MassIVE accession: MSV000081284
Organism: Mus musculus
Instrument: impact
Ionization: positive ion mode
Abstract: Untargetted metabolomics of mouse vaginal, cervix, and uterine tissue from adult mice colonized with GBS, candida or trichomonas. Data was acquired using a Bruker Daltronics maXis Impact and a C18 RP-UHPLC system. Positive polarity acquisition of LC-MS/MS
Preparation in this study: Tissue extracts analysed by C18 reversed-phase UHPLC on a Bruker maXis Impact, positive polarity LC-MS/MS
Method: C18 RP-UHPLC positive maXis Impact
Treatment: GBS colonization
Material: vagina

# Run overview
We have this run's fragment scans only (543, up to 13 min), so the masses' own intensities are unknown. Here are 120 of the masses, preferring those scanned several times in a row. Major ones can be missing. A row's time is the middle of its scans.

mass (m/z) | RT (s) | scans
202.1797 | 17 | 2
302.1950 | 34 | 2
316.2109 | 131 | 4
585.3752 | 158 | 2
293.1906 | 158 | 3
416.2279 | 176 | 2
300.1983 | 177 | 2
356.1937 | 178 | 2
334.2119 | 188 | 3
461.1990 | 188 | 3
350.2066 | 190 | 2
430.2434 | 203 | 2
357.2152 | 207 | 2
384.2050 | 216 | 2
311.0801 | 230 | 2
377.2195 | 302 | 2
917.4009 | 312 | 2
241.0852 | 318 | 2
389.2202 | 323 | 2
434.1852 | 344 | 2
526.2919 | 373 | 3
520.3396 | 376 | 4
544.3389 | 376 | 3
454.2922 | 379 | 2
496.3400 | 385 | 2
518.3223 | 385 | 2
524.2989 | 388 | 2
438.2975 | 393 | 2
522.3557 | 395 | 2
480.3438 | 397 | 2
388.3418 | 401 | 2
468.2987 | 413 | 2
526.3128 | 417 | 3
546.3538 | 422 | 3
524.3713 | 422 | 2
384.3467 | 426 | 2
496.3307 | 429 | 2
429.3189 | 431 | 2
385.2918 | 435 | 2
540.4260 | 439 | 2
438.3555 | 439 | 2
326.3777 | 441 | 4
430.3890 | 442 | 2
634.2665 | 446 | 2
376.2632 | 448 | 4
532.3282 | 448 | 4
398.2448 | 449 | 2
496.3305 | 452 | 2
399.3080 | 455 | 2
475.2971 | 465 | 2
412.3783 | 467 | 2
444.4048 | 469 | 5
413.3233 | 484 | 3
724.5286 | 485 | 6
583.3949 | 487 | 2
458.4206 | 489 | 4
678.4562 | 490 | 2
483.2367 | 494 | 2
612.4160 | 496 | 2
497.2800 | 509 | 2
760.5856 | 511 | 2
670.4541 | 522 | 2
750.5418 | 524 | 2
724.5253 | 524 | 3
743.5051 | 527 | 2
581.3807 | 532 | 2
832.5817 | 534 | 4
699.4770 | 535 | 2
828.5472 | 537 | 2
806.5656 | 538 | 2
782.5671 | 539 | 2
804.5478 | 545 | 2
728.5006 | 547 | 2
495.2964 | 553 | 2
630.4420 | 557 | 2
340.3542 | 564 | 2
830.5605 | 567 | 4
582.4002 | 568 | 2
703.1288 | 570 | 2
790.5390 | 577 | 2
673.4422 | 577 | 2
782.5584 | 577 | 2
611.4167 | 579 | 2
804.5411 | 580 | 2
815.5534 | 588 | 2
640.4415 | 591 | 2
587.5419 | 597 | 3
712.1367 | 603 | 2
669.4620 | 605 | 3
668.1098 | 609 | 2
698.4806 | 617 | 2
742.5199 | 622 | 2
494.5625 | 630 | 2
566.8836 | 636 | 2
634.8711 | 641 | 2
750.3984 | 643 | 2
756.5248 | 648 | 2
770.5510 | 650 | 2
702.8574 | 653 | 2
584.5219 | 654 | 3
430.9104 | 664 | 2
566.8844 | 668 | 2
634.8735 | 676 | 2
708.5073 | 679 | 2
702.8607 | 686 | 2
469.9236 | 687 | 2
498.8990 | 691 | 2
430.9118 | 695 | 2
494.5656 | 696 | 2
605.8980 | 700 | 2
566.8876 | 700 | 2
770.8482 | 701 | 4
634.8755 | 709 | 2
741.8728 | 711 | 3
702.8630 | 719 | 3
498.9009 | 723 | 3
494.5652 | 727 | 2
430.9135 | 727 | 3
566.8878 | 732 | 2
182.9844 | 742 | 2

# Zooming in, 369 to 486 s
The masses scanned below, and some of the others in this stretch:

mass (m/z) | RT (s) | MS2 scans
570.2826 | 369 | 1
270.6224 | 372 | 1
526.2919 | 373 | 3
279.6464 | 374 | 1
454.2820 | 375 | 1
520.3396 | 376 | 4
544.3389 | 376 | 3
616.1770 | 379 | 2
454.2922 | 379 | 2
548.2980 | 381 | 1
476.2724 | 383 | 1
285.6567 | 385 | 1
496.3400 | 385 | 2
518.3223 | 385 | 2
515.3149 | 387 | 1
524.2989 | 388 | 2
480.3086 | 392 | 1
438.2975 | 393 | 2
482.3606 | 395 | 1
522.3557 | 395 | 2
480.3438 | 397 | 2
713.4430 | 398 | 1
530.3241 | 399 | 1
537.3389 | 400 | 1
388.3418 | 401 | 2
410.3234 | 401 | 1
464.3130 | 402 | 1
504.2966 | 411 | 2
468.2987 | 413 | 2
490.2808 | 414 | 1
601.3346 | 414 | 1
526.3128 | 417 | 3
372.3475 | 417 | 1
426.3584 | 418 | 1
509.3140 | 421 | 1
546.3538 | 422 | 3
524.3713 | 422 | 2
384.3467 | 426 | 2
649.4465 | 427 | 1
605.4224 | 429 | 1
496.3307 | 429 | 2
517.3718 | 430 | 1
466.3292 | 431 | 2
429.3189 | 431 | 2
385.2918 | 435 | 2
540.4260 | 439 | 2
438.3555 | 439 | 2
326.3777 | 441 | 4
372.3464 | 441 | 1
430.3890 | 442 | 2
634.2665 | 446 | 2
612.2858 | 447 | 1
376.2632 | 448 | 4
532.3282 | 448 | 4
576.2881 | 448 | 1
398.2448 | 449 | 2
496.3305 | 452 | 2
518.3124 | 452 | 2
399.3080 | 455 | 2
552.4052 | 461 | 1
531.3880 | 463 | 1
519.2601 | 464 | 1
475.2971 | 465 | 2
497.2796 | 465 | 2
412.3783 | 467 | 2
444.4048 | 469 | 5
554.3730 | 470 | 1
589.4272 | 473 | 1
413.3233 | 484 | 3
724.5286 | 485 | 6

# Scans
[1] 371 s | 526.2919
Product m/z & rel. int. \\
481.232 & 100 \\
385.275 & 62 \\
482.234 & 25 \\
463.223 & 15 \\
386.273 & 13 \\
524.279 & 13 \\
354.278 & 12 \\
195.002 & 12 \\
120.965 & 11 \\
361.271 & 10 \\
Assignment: Composition C27H45NO7P+; not identified further. Confidence 0.96. Likely class: Glycerophospholipids. A better scan would help confirm this.
Peak assignments:
- 385.275: C25H37O3+
- 463.223: C25H36O6P+
- 481.232: C25H38O7P+ (loss of C2H7N)

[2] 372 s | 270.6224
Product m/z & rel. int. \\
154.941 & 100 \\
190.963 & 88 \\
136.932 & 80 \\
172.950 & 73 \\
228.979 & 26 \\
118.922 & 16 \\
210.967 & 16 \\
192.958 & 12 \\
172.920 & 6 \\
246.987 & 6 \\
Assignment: Reads as inorganic or metal-containing ion. Confidence 0.80.

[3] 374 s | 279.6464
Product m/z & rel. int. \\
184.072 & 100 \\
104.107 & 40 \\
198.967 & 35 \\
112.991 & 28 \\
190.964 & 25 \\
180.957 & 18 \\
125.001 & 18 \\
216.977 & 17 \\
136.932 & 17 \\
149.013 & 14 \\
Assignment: Unknown.

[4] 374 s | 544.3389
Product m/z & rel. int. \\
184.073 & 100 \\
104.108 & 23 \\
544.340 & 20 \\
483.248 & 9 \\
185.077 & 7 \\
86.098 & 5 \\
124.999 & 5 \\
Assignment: Probably LPC 20:4, C28H50NO7P, as [M+H]+. Confidence 0.88.
Peak assignments:
- 104.108: C5H14NO+
- 124.999: C2H6O4P+
- 184.073: C5H15NO4P+
- 544.340: precursor

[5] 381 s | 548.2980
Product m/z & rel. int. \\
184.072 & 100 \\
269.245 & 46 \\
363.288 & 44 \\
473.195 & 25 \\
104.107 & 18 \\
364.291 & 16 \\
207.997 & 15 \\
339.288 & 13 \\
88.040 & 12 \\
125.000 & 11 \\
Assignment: Ion C26H47NO9P+, likely [M+H]+ of C26H46NO9P; structure open. Confidence 0.89. Likely class: Glycerophospholipids.
Peak assignments:
- 88.040: C3H6NO2+
- 104.107: C5H14NO+
- 125.000: C2H6O4P+
- 184.072: C5H15NO4P+
- 339.288: C21H39O3+
- 363.288: C23H39O3+

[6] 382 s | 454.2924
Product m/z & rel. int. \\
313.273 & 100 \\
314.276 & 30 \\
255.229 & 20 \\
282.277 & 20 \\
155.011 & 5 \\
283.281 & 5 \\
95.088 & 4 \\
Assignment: LPE 16:0, C21H44NO7P, [M+H]+; lysophosphatidylethanolamine by its class-specific fragments. The spectrum gives chain length, not branching or attachment site.
Peak assignments:
- 155.011: C3H8O5P+
- 313.273: C19H37O3+

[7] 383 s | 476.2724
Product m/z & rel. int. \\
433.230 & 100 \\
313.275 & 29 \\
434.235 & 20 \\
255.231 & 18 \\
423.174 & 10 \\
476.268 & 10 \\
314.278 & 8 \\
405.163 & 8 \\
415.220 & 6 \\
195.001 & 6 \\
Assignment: Comes out with scan 6, and the two masses fit one molecule, C21H44NO7P, as [M+H]+ there and [M+Na]+ here. Probably LPE 16:0, C21H44NO7P, as [M+Na]+. Confidence 0.90.
Peak assignments:
- 255.231: C16H31O2+
- 313.275: C19H37O3+
- 415.220: C19H37NaO6P+ (loss of C2H7NO)
- 433.230: C19H39NaO7P+ (loss of C2H5N)

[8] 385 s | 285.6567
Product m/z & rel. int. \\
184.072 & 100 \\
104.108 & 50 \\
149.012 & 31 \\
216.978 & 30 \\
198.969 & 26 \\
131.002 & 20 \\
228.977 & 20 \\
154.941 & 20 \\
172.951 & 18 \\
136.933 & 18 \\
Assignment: Reads as inorganic or metal-containing ion. A better scan would help confirm this. Confidence 0.73.

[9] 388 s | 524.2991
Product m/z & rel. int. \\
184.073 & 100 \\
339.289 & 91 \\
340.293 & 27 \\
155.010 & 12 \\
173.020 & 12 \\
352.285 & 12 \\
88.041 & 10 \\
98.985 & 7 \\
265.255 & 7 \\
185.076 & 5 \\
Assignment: A weak lead: LPS 18:1, C24H46NO9P, [M+H]+. Confidence 0.64.
Peak assignments:
- 98.985: H4O4P+
- 155.010: C3H8O5P+
- 173.020: C3H10O6P+
- 184.073: C5H15NO4P+
- 339.289: C21H39O3+
- 352.285: C21H38NO3+

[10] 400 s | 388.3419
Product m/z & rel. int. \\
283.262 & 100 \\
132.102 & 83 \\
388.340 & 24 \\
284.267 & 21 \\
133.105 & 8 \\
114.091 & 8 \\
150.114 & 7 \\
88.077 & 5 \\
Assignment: Likely 2-[bis(2-hydroxyethyl)amino]ethyl hexadecanoate, CCCCCCCCCCCCCCCC(=O)OCCN(CCO)CCO or a close isomer (C22H45NO4, [M+H]+). Confidence 0.71. Likely class: Fatty Acyls.
Peak assignments:
- 114.091: C6H12NO+
- 132.102: C6H14NO2+
- 150.114: C6H16NO3+
- 283.262: C18H35O2+
- 388.340: precursor

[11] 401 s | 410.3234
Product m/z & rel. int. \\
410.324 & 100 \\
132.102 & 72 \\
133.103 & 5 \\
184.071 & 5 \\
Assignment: Appears at about the same time as scan 10, and together they fit one molecule, C22H45NO4, as [M+H]+ there and [M+Na]+ here. That would make the ion C22H45NNaO4+.
Candidates for C22H45NO4 [M+Na]+, with the chance of each:
- 2-[bis(2-hydroxyethyl)amino]ethyl hexadecanoate, CCCCCCCCCCCCCCCC(=O)OCCN(CCO)CCO 46%
- none of these 54%
Peak assignments:
- 132.102: C6H14NO2+
- 410.324: precursor

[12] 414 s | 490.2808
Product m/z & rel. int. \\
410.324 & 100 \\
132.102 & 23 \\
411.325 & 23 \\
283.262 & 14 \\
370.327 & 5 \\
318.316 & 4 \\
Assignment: Ion C22H45NNaO7S+, likely [M+Na]+ of C22H45NO7S; structure open. Confidence 0.83.
Candidates for C22H45NO7S [M+Na]+, with the chance of each:
- CCCCCCCCCCCCCCCC(=O)OCCN(CCO)CCOS(=O)(=O)O (in silico) 20%
- none of these 80%
Peak assignments:
- 132.102: C6H14NO2+
- 283.262: C18H35O2+
- 410.324: C22H45NNaO4+ (loss of SO3)

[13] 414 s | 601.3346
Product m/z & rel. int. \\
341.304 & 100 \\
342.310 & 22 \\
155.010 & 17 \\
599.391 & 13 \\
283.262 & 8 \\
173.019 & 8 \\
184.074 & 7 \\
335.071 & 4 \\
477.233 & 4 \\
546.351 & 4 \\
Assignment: Probably LPI 18:0, C27H53O12P, as [M+H]+. Confidence 0.76.
Peak assignments:
- 155.010: C3H8O5P+
- 283.262: C18H35O2+
- 341.304: C21H41O3+

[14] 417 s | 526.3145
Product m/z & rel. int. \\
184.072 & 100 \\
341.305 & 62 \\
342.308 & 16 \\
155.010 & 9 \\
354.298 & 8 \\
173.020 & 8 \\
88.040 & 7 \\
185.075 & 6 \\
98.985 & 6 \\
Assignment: A weak lead: LPS 18:0, C24H48NO9P, [M+H]+. Confidence 0.58.
Peak assignments:
- 88.040: C3H6NO2+
- 98.985: H4O4P+
- 155.010: C3H8O5P+
- 173.020: C3H10O6P+
- 184.072: C5H15NO4P+
- 341.305: C21H41O3+
- 354.298: C21H40NO3+

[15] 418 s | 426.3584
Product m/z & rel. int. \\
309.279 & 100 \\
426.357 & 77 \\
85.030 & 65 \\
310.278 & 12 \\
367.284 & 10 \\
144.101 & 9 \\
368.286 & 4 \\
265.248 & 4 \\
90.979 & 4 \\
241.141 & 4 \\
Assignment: Composition C25H48NO4+; not identified further. Confidence 0.96. Likely class: Fatty Acyls. A better scan would help confirm this.
Peak assignments:
- 144.101: C7H14NO2+
- 309.279: C20H37O2+
- 367.284: C22H39O4+ (loss of C3H9N)
- 426.357: precursor

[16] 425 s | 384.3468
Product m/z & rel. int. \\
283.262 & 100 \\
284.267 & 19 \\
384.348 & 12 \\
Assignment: Ion formula probably C23H46NO3+. Confidence 0.85.
Peak assignments:
- 283.262: C18H35O2+
- 384.348: precursor

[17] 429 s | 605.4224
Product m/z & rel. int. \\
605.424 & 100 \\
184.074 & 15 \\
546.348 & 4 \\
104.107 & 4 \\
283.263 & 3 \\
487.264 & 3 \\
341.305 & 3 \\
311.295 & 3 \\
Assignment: Neutral losses: C3H9N to 546.348. By mass alone: 104.107 C5H14NO+.

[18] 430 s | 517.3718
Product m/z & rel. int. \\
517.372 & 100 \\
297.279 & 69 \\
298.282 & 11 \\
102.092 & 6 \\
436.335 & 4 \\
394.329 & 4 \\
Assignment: Ion formula probably C26H54NaO8+. Another ion of the same compound would help confirm this. Confidence 0.70.
Peak assignments:
- 297.279: C19H37O2+
- 517.372: precursor

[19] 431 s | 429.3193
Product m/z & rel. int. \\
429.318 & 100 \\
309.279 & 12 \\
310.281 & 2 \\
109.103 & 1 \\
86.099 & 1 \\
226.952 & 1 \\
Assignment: Ion formula probably C24H45O6+. Confidence 0.76.
Peak assignments:
- 309.279: C20H37O2+
- 429.318: precursor

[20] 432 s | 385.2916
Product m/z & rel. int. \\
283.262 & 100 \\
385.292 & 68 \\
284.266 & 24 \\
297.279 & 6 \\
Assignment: Candidate ion formulas, none certain: C22H41O5+, score 0.10.

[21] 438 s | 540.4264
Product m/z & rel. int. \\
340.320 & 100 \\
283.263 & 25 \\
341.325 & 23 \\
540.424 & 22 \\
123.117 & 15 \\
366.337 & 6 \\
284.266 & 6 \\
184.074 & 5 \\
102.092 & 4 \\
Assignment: Ion C31H58NO6+, likely [M+H]+ of C31H57NO6; structure open. Confidence 0.81. Likely class: Fatty Acyls.
Candidates for C31H57NO6 [M+H]+, with the chance of each:
- CCCCCCCCCCCCCCCC(=O)OCCN1C(C)(C)CC(OC(=O)CCC(=O)O)CC1(C)C (in silico) 23%
- none of these 77%
Peak assignments:
- 102.092: C5H12NO+
- 123.117: C9H15+
- 283.263: C18H35O2+
- 340.320: C21H42NO2+
- 366.337: C23H44NO2+
- 540.424: precursor

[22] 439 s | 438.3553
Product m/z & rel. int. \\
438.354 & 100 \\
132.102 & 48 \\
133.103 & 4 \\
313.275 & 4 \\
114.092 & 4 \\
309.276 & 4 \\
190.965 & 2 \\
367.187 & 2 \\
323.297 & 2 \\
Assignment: [M+Na]+ of C24H49NO4; a weak lead is CCCCCCCCCCCCCCCCCC(=O)OCCN(CCO)CCO or something close to it. Confidence 0.69.
Peak assignments:
- 114.092: C6H12NO+
- 132.102: C6H14NO2+
- 309.276: C18H38NaO2+
- 313.275: C19H37O3+
- 323.297: C21H39O2+
- 438.354: precursor

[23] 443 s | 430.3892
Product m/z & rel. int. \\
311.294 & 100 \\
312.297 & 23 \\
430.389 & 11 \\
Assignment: [M]+ of C25H52NO4; a weak lead is bis(2-hydroxyethyl)-methyl-(2-octadecanoyloxyethyl)azanium, CCCCCCCCCCCCCCCCCC(=O)OCC[N+](C)(CCO)CCO or something close to it. Confidence 0.62.
Peak assignments:
- 311.294: C20H39O2+
- 430.389: precursor

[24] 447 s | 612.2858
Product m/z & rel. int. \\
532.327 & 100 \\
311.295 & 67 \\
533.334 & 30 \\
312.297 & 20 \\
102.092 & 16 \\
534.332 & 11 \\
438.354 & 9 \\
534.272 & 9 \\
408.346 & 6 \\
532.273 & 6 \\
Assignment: Neutral losses: SO3 to 532.327. By mass alone: 102.092 C5H12NO+.

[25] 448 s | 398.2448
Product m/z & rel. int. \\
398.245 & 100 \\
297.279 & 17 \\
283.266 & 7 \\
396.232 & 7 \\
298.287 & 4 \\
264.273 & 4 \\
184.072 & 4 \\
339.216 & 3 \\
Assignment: Composition C26H33NNaO+; not identified further. Another ion of the same compound would help confirm this.

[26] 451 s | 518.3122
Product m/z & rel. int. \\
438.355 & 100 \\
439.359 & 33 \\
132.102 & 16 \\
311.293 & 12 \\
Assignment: Ion C24H49NNaO7S+, likely [M+Na]+ of C24H49NO7S; structure open. Confidence 0.89.
Candidates for C24H49NO7S [M+Na]+, with the chance of each:
- CCCCCCCCCCCCCCCCCC(=O)OCCN(CCO)CCOS(=O)(=O)O (in silico) 21%
- none of these 79%
Peak assignments:
- 132.102: C6H14NO2+
- 311.293: C20H39O2+
- 438.355: C24H49NNaO4+ (loss of SO3)

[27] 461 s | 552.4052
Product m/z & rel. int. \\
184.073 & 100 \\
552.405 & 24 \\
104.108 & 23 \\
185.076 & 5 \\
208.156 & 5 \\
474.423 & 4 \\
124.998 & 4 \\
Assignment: Ion C28H59NO7P+, likely [M+H]+ of C28H58NO7P; structure open. Confidence 0.96. Likely class: Glycerophospholipids.
Peak assignments:
- 104.108: C5H14NO+
- 184.073: C5H15NO4P+
- 208.156: C9H22NO4+
- 552.405: precursor

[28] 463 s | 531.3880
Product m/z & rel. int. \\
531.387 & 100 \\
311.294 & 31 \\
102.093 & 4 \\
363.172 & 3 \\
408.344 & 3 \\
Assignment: Ion formula probably C27H56NaO8+. Another ion of the same compound would help confirm this. Confidence 0.65.
Peak assignments:
- 311.294: C20H39O2+
- 531.387: precursor

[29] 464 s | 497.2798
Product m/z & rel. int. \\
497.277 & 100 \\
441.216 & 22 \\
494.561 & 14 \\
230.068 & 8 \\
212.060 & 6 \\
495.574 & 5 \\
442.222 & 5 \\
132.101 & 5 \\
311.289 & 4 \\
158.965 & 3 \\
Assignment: [M+H]+ of C24H40N4O5S; best candidate, uncertain: Cc1c(C)c(S(=O)(=O)NC(N)=NCCCC(N)C(=O)OC(C)(C)C)c(C)c2c1OC(C)(C)CC2. A better scan would help confirm this. Confidence 0.53.
Candidates for C24H40N4O5S [M+H]+, with the chance of each:
- Cc1c(C)c(S(=O)(=O)NC(N)=NCCCC(N)C(=O)OC(C)(C)C)c(C)c2c1OC(C)(C)CC2 53%
- none of these 47%
Peak assignments:
- 132.101: C6H14NO2+
- 212.060: C6H14NO5S+
- 441.216: C20H33N4O5S+ (loss of C4H8)
- 497.277: precursor

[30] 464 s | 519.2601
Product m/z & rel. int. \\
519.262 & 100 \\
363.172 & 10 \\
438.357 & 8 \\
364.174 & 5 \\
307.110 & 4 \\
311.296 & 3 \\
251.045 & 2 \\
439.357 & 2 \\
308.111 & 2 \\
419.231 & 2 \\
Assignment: Elutes with scan 29, and together they fit one molecule, C24H40N4O5S, as [M+H]+ there and [M+Na]+ here. [M+Na]+ of C24H40N4O5S; best candidate, uncertain: Cc1c(C)c(S(=O)(=O)NC(N)=NCCCC(N)C(=O)OC(C)(C)C)c(C)c2c1OC(C)(C)CC2. Another ion of the same compound would help confirm this. Confidence 0.51.
Peak assignments:
- 311.296: C20H39O2+
- 364.174: C23H26NOS+
- 519.262: precursor

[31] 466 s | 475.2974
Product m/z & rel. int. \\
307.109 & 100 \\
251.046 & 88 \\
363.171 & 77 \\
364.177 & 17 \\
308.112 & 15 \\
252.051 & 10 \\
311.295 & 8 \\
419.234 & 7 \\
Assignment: Ion C28H44O4P+, likely [M+H]+ of C28H43O4P; structure open. Confidence 0.90. Likely class: Organic phosphoric acids and derivatives.
Peak assignments:
- 251.046: C12H12O4P+
- 307.109: C16H20O4P+
- 363.171: C20H28O4P+
- 419.234: C24H36O4P+ (loss of C4H8)

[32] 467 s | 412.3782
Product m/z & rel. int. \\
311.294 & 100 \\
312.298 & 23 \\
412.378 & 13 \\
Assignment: Ion formula probably C25H50NO3+. Confidence 0.74.
Candidates for C25H50NO3 [M]+, with the chance of each:
- 2-(4-methylmorpholin-4-ium-4-yl)ethyl octadecanoate, CCCCCCCCCCCCCCCCCC(=O)OCC[N+]1(C)CCOCC1 24%
- none of these 76%
Peak assignments:
- 311.294: C20H39O2+
- 412.378: precursor

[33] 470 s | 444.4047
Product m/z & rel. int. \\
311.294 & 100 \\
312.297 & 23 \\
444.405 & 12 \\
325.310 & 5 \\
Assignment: Ion formula probably C26H54NO4+. Confidence 0.68.
Candidates for C26H54NO4 [M]+, with the chance of each:
- CCCCCCCCCCCCCCCCCC(=O)OCC[N+](C)(C)CCOCCO (in silico) 11%
- none of these 89%
Peak assignments:
- 311.294: C20H39O2+
- 325.310: C21H41O2+
- 444.405: precursor

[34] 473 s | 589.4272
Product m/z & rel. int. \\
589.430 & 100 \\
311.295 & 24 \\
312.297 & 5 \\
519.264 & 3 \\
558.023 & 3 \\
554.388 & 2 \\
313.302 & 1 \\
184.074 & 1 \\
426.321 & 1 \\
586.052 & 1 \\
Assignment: Ion formula probably C32H61O9+. A better scan would help confirm this. Confidence 0.67.
Candidates for C32H62O10 [M+H-H2O]+, with the chance of each:
- polysorbate 60, CCCCCCCCCCCCCCCCCC(=O)OCCOCC(OCCO)C1OCC(OCCO)C1OCCO 21%
- none of these 79%
Peak assignments:
- 311.295: C20H39O2+
- 589.430: precursor

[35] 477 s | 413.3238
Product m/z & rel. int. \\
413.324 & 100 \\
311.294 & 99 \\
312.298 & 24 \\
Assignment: Candidate ion formulas, none certain: C24H45O5+, score 0.08.

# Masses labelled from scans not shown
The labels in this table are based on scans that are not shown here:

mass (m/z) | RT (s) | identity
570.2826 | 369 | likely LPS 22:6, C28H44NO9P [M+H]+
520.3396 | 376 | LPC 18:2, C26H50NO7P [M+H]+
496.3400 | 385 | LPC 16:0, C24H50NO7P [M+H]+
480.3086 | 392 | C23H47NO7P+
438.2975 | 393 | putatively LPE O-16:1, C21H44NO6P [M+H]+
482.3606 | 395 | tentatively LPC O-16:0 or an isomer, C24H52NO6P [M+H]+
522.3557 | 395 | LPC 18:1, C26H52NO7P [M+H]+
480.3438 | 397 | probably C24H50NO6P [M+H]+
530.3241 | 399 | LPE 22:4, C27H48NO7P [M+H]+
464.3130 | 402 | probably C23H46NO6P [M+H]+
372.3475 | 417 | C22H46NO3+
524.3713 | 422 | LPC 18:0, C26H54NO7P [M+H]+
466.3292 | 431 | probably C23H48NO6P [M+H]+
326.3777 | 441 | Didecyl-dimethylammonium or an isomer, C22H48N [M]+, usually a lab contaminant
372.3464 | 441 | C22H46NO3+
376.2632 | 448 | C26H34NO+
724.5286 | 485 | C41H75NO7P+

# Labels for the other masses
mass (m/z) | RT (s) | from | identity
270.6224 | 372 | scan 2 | probably an inorganic or metal-containing ion
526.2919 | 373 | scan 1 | probably C27H45NO7P+
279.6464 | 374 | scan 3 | no label
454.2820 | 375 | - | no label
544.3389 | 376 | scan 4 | likely LPC 20:4, C28H50NO7P [M+H]+
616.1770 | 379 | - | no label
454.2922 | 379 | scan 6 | LPE 16:0, C21H44NO7P [M+H]+
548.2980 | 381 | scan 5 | probably C26H46NO9P [M+H]+
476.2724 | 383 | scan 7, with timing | probably [M+Na]+ of the molecule that gives 454.2922 (LPE 16:0)
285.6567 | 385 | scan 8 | probably an inorganic or metal-containing ion
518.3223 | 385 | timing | probably [M+Na]+ of the molecule that gives 496.3400 (LPC 16:0)
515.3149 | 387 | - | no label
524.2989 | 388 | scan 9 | tentatively LPS 18:1, C24H46NO9P [M+H]+
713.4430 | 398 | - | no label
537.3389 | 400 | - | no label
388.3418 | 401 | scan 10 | likely 2-[bis(2-hydroxyethyl)amino]ethyl hexadecanoate or an isomer, C22H45NO4 [M+H]+, usually a lab contaminant
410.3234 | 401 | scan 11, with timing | probably [M+Na]+ of the molecule that gives 388.3418 (C22H45NO4), usually a lab contaminant
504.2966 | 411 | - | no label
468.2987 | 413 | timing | probably [M+H]+ of the molecule that gives 490.2808 (C22H45NO7S)
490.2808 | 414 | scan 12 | probably C22H45NO7S [M+Na]+
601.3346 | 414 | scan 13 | likely LPI 18:0, C27H53O12P [M+H]+
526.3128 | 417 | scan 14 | tentatively LPS 18:0, C24H48NO9P [M+H]+
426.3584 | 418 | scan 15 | probably C25H48NO4+
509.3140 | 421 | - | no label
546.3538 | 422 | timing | probably [M+Na]+ of the molecule that gives 524.3713 (LPC 18:0)
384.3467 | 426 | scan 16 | tentatively C23H46NO3+
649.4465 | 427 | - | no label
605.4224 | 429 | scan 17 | no label
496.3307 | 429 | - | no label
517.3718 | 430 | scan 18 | tentatively C26H54NaO8+
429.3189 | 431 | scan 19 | tentatively C24H45O6+
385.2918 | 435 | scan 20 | no label
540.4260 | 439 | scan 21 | probably C31H57NO6 [M+H]+
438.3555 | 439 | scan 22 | tentatively CCCCCCCCCCCCCCCCCC(=O)OCCN(CCO)CCO or an isomer, C24H49NO4 [M+Na]+, usually a lab contaminant
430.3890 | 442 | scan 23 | tentatively bis(2-hydroxyethyl)-methyl-(2-octadecanoyloxyethyl)azanium or an isomer, C25H52NO4 [M]+, usually a lab contaminant
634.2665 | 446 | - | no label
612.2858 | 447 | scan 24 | no label
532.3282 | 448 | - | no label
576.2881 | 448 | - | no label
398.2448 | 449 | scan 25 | probably C26H33NNaO+
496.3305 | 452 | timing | probably [M+H]+ of the molecule that gives 518.3124 (C24H49NO7S)
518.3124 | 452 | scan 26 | probably C24H49NO7S [M+Na]+
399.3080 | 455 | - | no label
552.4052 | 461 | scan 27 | probably C28H58NO7P [M+H]+
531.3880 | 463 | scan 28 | tentatively C27H56NaO8+
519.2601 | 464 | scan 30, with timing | probably [M+Na]+ of the molecule that gives 497.2796 (C24H40N4O5S)
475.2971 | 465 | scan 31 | probably C28H43O4P [M+H]+
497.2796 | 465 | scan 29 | tentatively Cc1c(C)c(S(=O)(=O)NC(N)=NCCCC(N)C(=O)OC(C)(C)C)c(C)c2c1OC(C)(C)CC2, C24H40N4O5S [M+H]+
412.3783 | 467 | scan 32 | tentatively C25H50NO3+
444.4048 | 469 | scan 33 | tentatively C26H54NO4+
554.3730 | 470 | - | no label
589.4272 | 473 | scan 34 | tentatively C32H61O9+
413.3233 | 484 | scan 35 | no label

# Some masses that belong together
- At 379 s, 2 masses probably come from one molecule, LPE 16:0 (C21H44NO7P): 454.2922 [M+H]+ and 476.2724 [M+Na]+.
- At 385 s, 2 masses probably come from one molecule, LPC 16:0 (C24H50NO7P): 496.3400 [M+H]+ and 518.3223 [M+Na]+.
- At 401 s, 2 masses probably come from one molecule, likely 2-[bis(2-hydroxyethyl)amino]ethyl hexadecanoate or an isomer (C22H45NO4), usually a lab contaminant: 388.3418 [M+H]+ and 410.3234 [M+Na]+.
- At 414 s, 2 masses probably come from one molecule, C22H45NO7S: 490.2808 [M+Na]+ and 468.2987 [M+H]+.
- At 422 s, 2 masses probably come from one molecule, LPC 18:0 (C26H54NO7P): 524.3713 [M+H]+ and 546.3538 [M+Na]+.
- At 452 s, 2 masses probably come from one molecule, C24H49NO7S: 518.3124 [M+Na]+ and 496.3305 [M+H]+.
- At 465 s, 2 masses probably come from one molecule, tentatively Cc1c(C)c(S(=O)(=O)NC(N)=NCCCC(N)C(=O)OC(C)(C)C)c(C)c2c1OC(C)(C)CC2 (C24H40N4O5S): 497.2796 [M+H]+ and 519.2601 [M+Na]+.